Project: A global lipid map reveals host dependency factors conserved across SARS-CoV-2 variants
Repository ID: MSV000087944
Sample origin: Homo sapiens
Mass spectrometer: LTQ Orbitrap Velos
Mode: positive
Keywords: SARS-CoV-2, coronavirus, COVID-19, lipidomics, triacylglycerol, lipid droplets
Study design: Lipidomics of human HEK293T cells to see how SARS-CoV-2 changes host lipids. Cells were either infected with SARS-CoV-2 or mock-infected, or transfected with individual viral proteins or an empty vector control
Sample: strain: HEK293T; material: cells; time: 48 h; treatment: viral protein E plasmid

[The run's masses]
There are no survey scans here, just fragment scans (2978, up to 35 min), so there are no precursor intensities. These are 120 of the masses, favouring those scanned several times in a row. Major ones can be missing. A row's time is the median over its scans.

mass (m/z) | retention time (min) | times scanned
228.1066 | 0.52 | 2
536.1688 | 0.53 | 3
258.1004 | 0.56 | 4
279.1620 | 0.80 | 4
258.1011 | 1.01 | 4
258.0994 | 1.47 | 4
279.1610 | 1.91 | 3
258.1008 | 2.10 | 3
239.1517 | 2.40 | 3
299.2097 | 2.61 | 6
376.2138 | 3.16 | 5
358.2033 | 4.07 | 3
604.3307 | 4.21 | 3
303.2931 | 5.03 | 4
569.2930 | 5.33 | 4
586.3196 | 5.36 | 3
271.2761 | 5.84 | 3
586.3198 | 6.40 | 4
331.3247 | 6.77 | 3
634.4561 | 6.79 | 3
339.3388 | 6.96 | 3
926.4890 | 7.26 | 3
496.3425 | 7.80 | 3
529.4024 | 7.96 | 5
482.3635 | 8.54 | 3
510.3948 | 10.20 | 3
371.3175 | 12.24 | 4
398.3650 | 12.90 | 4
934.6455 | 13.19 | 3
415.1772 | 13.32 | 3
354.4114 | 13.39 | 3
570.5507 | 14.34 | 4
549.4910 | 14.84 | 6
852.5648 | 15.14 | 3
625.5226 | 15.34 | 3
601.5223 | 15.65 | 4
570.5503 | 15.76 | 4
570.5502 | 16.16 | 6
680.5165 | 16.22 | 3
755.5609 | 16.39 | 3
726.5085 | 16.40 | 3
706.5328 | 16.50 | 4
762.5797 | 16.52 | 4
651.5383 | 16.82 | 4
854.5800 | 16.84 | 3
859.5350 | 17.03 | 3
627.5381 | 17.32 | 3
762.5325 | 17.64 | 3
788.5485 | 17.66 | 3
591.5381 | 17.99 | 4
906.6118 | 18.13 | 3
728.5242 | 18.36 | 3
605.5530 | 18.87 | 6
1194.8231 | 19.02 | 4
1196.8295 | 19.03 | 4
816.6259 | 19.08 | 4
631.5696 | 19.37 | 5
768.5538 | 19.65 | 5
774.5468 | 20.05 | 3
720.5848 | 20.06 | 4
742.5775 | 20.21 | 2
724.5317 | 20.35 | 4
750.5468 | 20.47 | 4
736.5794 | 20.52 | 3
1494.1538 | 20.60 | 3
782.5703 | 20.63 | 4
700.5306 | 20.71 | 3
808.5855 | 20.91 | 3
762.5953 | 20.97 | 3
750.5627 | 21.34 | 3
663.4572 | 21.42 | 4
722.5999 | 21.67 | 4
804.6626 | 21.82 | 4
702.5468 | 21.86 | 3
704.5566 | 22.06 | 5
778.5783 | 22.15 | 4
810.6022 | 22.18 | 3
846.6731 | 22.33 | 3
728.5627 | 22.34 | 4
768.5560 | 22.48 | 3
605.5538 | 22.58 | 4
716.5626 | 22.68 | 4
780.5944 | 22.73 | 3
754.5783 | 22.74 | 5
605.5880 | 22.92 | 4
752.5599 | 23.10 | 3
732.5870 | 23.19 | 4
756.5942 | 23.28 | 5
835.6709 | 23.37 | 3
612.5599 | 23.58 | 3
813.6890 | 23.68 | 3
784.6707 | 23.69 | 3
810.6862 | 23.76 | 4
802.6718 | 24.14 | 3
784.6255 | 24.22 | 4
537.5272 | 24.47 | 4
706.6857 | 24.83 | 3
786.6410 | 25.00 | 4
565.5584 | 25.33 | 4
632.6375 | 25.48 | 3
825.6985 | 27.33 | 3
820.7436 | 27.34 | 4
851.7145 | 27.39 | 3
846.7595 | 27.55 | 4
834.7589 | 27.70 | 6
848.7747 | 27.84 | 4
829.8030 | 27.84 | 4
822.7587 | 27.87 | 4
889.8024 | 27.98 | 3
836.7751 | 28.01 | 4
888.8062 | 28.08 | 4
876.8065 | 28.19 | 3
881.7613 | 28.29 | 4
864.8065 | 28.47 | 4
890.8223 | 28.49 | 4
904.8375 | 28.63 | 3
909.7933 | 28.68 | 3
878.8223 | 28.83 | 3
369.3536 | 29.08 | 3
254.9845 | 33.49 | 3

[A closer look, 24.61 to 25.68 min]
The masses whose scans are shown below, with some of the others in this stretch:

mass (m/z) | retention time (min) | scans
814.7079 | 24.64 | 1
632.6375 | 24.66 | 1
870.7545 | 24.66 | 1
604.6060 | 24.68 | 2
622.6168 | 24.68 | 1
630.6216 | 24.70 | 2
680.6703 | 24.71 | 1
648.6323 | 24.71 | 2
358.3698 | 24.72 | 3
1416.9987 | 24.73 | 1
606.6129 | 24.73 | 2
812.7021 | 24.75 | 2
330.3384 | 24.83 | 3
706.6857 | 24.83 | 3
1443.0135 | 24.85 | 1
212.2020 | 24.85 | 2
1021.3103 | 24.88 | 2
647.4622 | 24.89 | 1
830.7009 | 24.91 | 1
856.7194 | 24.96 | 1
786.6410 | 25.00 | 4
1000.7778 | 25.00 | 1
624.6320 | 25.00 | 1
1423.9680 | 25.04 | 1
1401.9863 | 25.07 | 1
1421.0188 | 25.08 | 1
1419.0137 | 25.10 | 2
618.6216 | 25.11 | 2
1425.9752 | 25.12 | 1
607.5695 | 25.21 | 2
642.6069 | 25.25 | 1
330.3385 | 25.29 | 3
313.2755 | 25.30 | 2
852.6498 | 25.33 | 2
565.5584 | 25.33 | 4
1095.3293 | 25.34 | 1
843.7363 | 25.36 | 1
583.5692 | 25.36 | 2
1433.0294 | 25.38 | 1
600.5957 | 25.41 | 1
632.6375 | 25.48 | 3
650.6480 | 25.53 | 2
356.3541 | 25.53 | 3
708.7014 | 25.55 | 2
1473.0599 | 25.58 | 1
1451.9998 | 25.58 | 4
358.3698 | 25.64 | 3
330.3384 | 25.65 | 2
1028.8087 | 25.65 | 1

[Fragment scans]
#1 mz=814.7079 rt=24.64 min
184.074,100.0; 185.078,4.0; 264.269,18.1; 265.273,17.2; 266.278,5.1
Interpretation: Tentatively the lipid CerP 48:1;O2 (C48H96NO6P, [M+H]+). Estimated probability 0.64.
Peak formulas, by exact mass:
m/z 264.269 C18H34N+
m/z 184.074 C5H15NO4P+

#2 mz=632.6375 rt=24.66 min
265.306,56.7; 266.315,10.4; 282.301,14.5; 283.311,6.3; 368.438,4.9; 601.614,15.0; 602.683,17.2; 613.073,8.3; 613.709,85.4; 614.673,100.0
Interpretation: Reads as inorganic or metal-containing ion. Estimated probability 0.80.

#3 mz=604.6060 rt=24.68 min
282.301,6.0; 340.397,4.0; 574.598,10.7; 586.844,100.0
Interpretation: Composition C40H78NO2+; not identified further. A better scan would help confirm this. Much of the strong signal is not assigned to this ion.

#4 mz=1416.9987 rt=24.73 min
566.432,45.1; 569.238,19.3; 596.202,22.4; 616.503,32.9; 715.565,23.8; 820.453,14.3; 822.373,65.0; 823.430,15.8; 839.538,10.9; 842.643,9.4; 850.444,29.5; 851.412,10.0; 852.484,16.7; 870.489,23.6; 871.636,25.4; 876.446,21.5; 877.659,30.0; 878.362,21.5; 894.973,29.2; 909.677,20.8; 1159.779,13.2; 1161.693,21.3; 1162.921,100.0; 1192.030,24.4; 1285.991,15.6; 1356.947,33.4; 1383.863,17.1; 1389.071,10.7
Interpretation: Best ion formula, uncertain: C77H144NO17P2+.

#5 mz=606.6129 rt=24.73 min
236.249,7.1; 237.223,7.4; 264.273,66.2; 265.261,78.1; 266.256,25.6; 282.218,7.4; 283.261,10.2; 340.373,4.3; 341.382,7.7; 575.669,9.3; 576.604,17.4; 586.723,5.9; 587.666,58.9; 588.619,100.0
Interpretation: Best ion formula, uncertain: C40H78NO2+. What was isolated is the M+2 isotope of that ion.

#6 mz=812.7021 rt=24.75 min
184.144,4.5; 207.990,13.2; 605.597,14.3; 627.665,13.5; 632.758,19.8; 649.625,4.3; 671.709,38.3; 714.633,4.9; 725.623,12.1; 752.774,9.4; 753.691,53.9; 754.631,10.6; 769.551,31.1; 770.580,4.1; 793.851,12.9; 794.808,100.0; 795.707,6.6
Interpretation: Best ion formula, uncertain: C48H94NO8+. A better scan would help confirm this.

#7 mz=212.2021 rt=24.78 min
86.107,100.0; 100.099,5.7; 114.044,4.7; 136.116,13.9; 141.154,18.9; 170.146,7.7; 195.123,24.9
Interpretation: Best ion formula, uncertain: C13H26NO+. A better scan would help confirm this. Much of the strong signal is not assigned to this ion.

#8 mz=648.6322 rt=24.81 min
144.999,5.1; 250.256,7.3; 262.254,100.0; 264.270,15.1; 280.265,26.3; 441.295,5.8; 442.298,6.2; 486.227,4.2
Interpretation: Likely formula C42H81NO3 ([M+H]+, ion C42H82NO3+). A better scan would help confirm this. Estimated probability 0.93.
Peak formulas, by exact mass:
m/z 280.265 C18H34NO+
m/z 264.270 C18H34N+
m/z 262.254 C18H32N+

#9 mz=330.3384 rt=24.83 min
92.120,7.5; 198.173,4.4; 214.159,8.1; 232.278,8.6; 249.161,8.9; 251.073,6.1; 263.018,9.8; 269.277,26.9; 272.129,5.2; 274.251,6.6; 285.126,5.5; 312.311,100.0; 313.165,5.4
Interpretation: Best ion formula, uncertain: C20H44NO2+. Much of the strong signal is not assigned to this ion.

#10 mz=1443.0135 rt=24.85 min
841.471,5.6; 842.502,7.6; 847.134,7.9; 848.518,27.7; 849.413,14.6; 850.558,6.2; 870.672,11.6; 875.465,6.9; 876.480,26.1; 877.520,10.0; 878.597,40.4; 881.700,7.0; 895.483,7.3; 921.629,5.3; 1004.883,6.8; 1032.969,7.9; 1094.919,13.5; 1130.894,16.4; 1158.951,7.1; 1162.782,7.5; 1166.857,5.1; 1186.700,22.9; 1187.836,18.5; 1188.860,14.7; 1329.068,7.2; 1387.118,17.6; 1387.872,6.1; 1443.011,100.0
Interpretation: Best ion formula, uncertain: C79H146NO17P2+.

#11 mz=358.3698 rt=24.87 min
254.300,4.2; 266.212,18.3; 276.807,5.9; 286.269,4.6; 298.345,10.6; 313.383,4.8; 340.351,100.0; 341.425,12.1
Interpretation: Composition C22H48NO2+; not identified further. Much of the strong signal is not assigned to this ion.

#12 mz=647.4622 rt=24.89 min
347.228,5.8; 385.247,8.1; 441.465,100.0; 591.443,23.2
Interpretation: Composition C42H64O3P+; not identified further. A better scan would help confirm this.

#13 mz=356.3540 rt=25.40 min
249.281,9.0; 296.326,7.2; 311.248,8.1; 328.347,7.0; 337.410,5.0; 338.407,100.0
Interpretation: Composition C22H46NO2+; not identified further. Much of the strong signal is not assigned to this ion.

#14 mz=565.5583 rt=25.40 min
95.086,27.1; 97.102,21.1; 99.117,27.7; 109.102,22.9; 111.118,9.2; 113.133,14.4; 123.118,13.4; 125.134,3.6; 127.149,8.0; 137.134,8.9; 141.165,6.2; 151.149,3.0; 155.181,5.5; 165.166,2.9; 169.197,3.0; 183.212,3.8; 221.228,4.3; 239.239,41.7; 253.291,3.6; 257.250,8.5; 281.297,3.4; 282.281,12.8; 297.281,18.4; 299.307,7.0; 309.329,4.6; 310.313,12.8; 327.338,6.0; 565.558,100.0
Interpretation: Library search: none. Candidate ion formulas, none certain: C37H73O3+ 0.77. The first would be C37H72O3 as [M+H]+. Under C37H73O3+: assigned ions: 297.281 C19H37O2+, 257.250 C16H33O2+, 253.291 C18H37+, 239.239 C16H31O+, 221.228 C16H29+, 183.212 C13H27+, 165.166 C12H21+, 155.181 C11H23+, 151.149 C11H19+, 141.165 C10H21+, 137.134 C10H17+, 127.149 C9H19+, 125.134 C9H17+, 123.118 C9H15+, 113.133 C8H17+, 111.118 C8H15+, 109.102 C8H13+, 99.117 C7H15+, 97.102 C7H13+, 95.086 C7H11+.

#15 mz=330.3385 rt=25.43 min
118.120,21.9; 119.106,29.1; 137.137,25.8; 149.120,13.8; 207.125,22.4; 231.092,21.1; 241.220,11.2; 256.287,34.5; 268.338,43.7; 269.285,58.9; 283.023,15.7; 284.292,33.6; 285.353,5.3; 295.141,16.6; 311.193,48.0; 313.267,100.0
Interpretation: Composition C20H44NO2+; not identified further. Much of the strong signal is not assigned to this ion.

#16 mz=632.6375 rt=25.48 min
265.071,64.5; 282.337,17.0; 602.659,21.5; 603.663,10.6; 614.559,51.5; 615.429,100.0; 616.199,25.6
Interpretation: Composition C42H82NO2+; not identified further. A better scan would help confirm this. Much of the strong signal is not assigned to this ion.

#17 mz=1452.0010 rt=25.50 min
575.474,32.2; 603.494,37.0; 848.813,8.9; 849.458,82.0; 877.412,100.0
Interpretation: Best ion formula, uncertain: C79H146NaO17P2+. A better scan would help confirm this. Much of the strong signal is not assigned to this ion.

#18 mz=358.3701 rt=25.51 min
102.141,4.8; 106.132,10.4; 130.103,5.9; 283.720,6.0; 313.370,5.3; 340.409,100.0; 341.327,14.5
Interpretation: Best ion formula, uncertain: C22H48NO2+. Much of the strong signal is not assigned to this ion.

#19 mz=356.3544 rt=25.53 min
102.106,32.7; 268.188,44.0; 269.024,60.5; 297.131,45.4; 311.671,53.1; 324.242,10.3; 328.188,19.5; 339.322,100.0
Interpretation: Composition C22H46NO2+; not identified further. Much of the strong signal is not assigned to this ion.

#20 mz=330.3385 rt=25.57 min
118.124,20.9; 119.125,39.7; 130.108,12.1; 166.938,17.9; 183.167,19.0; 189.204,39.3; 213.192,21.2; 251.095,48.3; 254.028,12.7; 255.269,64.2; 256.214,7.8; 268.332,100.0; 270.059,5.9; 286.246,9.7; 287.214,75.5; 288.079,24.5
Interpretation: Best ion formula, uncertain: C20H44NO2+. Much of the strong signal is not assigned to this ion.

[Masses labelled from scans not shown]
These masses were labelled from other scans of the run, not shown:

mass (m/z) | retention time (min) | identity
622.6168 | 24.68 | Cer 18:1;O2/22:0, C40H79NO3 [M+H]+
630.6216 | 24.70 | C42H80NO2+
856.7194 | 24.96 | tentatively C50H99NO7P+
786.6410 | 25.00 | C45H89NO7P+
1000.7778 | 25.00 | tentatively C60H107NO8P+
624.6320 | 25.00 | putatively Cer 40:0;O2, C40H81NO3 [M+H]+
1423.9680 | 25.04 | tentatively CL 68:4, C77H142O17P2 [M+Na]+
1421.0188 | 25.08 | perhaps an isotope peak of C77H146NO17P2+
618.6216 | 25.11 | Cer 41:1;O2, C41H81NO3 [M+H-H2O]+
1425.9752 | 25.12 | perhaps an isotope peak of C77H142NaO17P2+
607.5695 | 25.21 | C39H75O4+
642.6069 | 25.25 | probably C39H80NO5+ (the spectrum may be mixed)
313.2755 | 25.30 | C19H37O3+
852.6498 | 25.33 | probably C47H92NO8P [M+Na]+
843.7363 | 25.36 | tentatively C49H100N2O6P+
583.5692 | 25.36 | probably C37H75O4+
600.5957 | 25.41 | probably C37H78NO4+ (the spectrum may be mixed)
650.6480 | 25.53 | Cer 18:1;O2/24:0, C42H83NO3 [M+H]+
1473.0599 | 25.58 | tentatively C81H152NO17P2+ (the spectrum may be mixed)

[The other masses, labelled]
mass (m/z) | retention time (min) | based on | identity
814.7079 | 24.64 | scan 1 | tentatively CerP 48:1;O2, C48H96NO6P [M+H]+
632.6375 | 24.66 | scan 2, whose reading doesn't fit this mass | no label
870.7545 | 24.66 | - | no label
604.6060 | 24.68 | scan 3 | probably C40H78NO2+ (the spectrum may be mixed)
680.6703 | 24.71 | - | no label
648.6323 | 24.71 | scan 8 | probably C42H81NO3 [M+H]+
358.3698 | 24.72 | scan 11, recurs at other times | probably C22H48NO2+ (the spectrum may be mixed) (perhaps background, or a peak's tail)
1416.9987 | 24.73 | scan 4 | tentatively C77H144NO17P2+
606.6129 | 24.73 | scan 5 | perhaps an isotope peak of C40H78NO2+
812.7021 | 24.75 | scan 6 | tentatively C48H94NO8+
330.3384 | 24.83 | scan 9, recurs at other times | tentatively C20H44NO2+ (the spectrum may be mixed) (perhaps background, or a peak's tail)
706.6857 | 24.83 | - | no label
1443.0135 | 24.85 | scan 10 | tentatively C79H146NO17P2+
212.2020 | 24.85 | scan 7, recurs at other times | tentatively C13H26NO+ (the spectrum may be mixed) (perhaps background, or a peak's tail)
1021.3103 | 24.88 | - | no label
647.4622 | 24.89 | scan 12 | probably C42H64O3P+
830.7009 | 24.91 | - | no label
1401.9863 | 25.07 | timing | probably [M+H]+ of the molecule that gives 1423.9680 (tentatively CL 68:4)
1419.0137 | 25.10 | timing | probably [M+NH4]+ of the molecule that gives 1423.9680 (tentatively CL 68:4)
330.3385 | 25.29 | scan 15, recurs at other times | probably C20H44NO2+ (the spectrum may be mixed) (perhaps background, or a peak's tail)
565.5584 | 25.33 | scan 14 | no label
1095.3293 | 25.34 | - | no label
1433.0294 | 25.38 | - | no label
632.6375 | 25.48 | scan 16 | probably C42H82NO2+ (the spectrum may be mixed)
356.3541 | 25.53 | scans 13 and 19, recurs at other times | probably C22H46NO2+ (the spectrum may be mixed) (perhaps background, or a peak's tail)
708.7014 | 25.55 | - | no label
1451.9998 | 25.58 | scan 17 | tentatively C79H146NaO17P2+ (the spectrum may be mixed)
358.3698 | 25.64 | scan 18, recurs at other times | tentatively C22H48NO2+ (the spectrum may be mixed) (perhaps background, or a peak's tail)
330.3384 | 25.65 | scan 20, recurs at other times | tentatively C20H44NO2+ (the spectrum may be mixed) (perhaps background, or a peak's tail)
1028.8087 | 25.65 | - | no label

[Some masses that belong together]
- At 25.04 min, 3 masses probably come from one molecule, tentatively CL 68:4 (C77H142O17P2): 1423.9680 [M+Na]+, 1401.9863 [M+H]+ and 1419.0137 [M+NH4]+.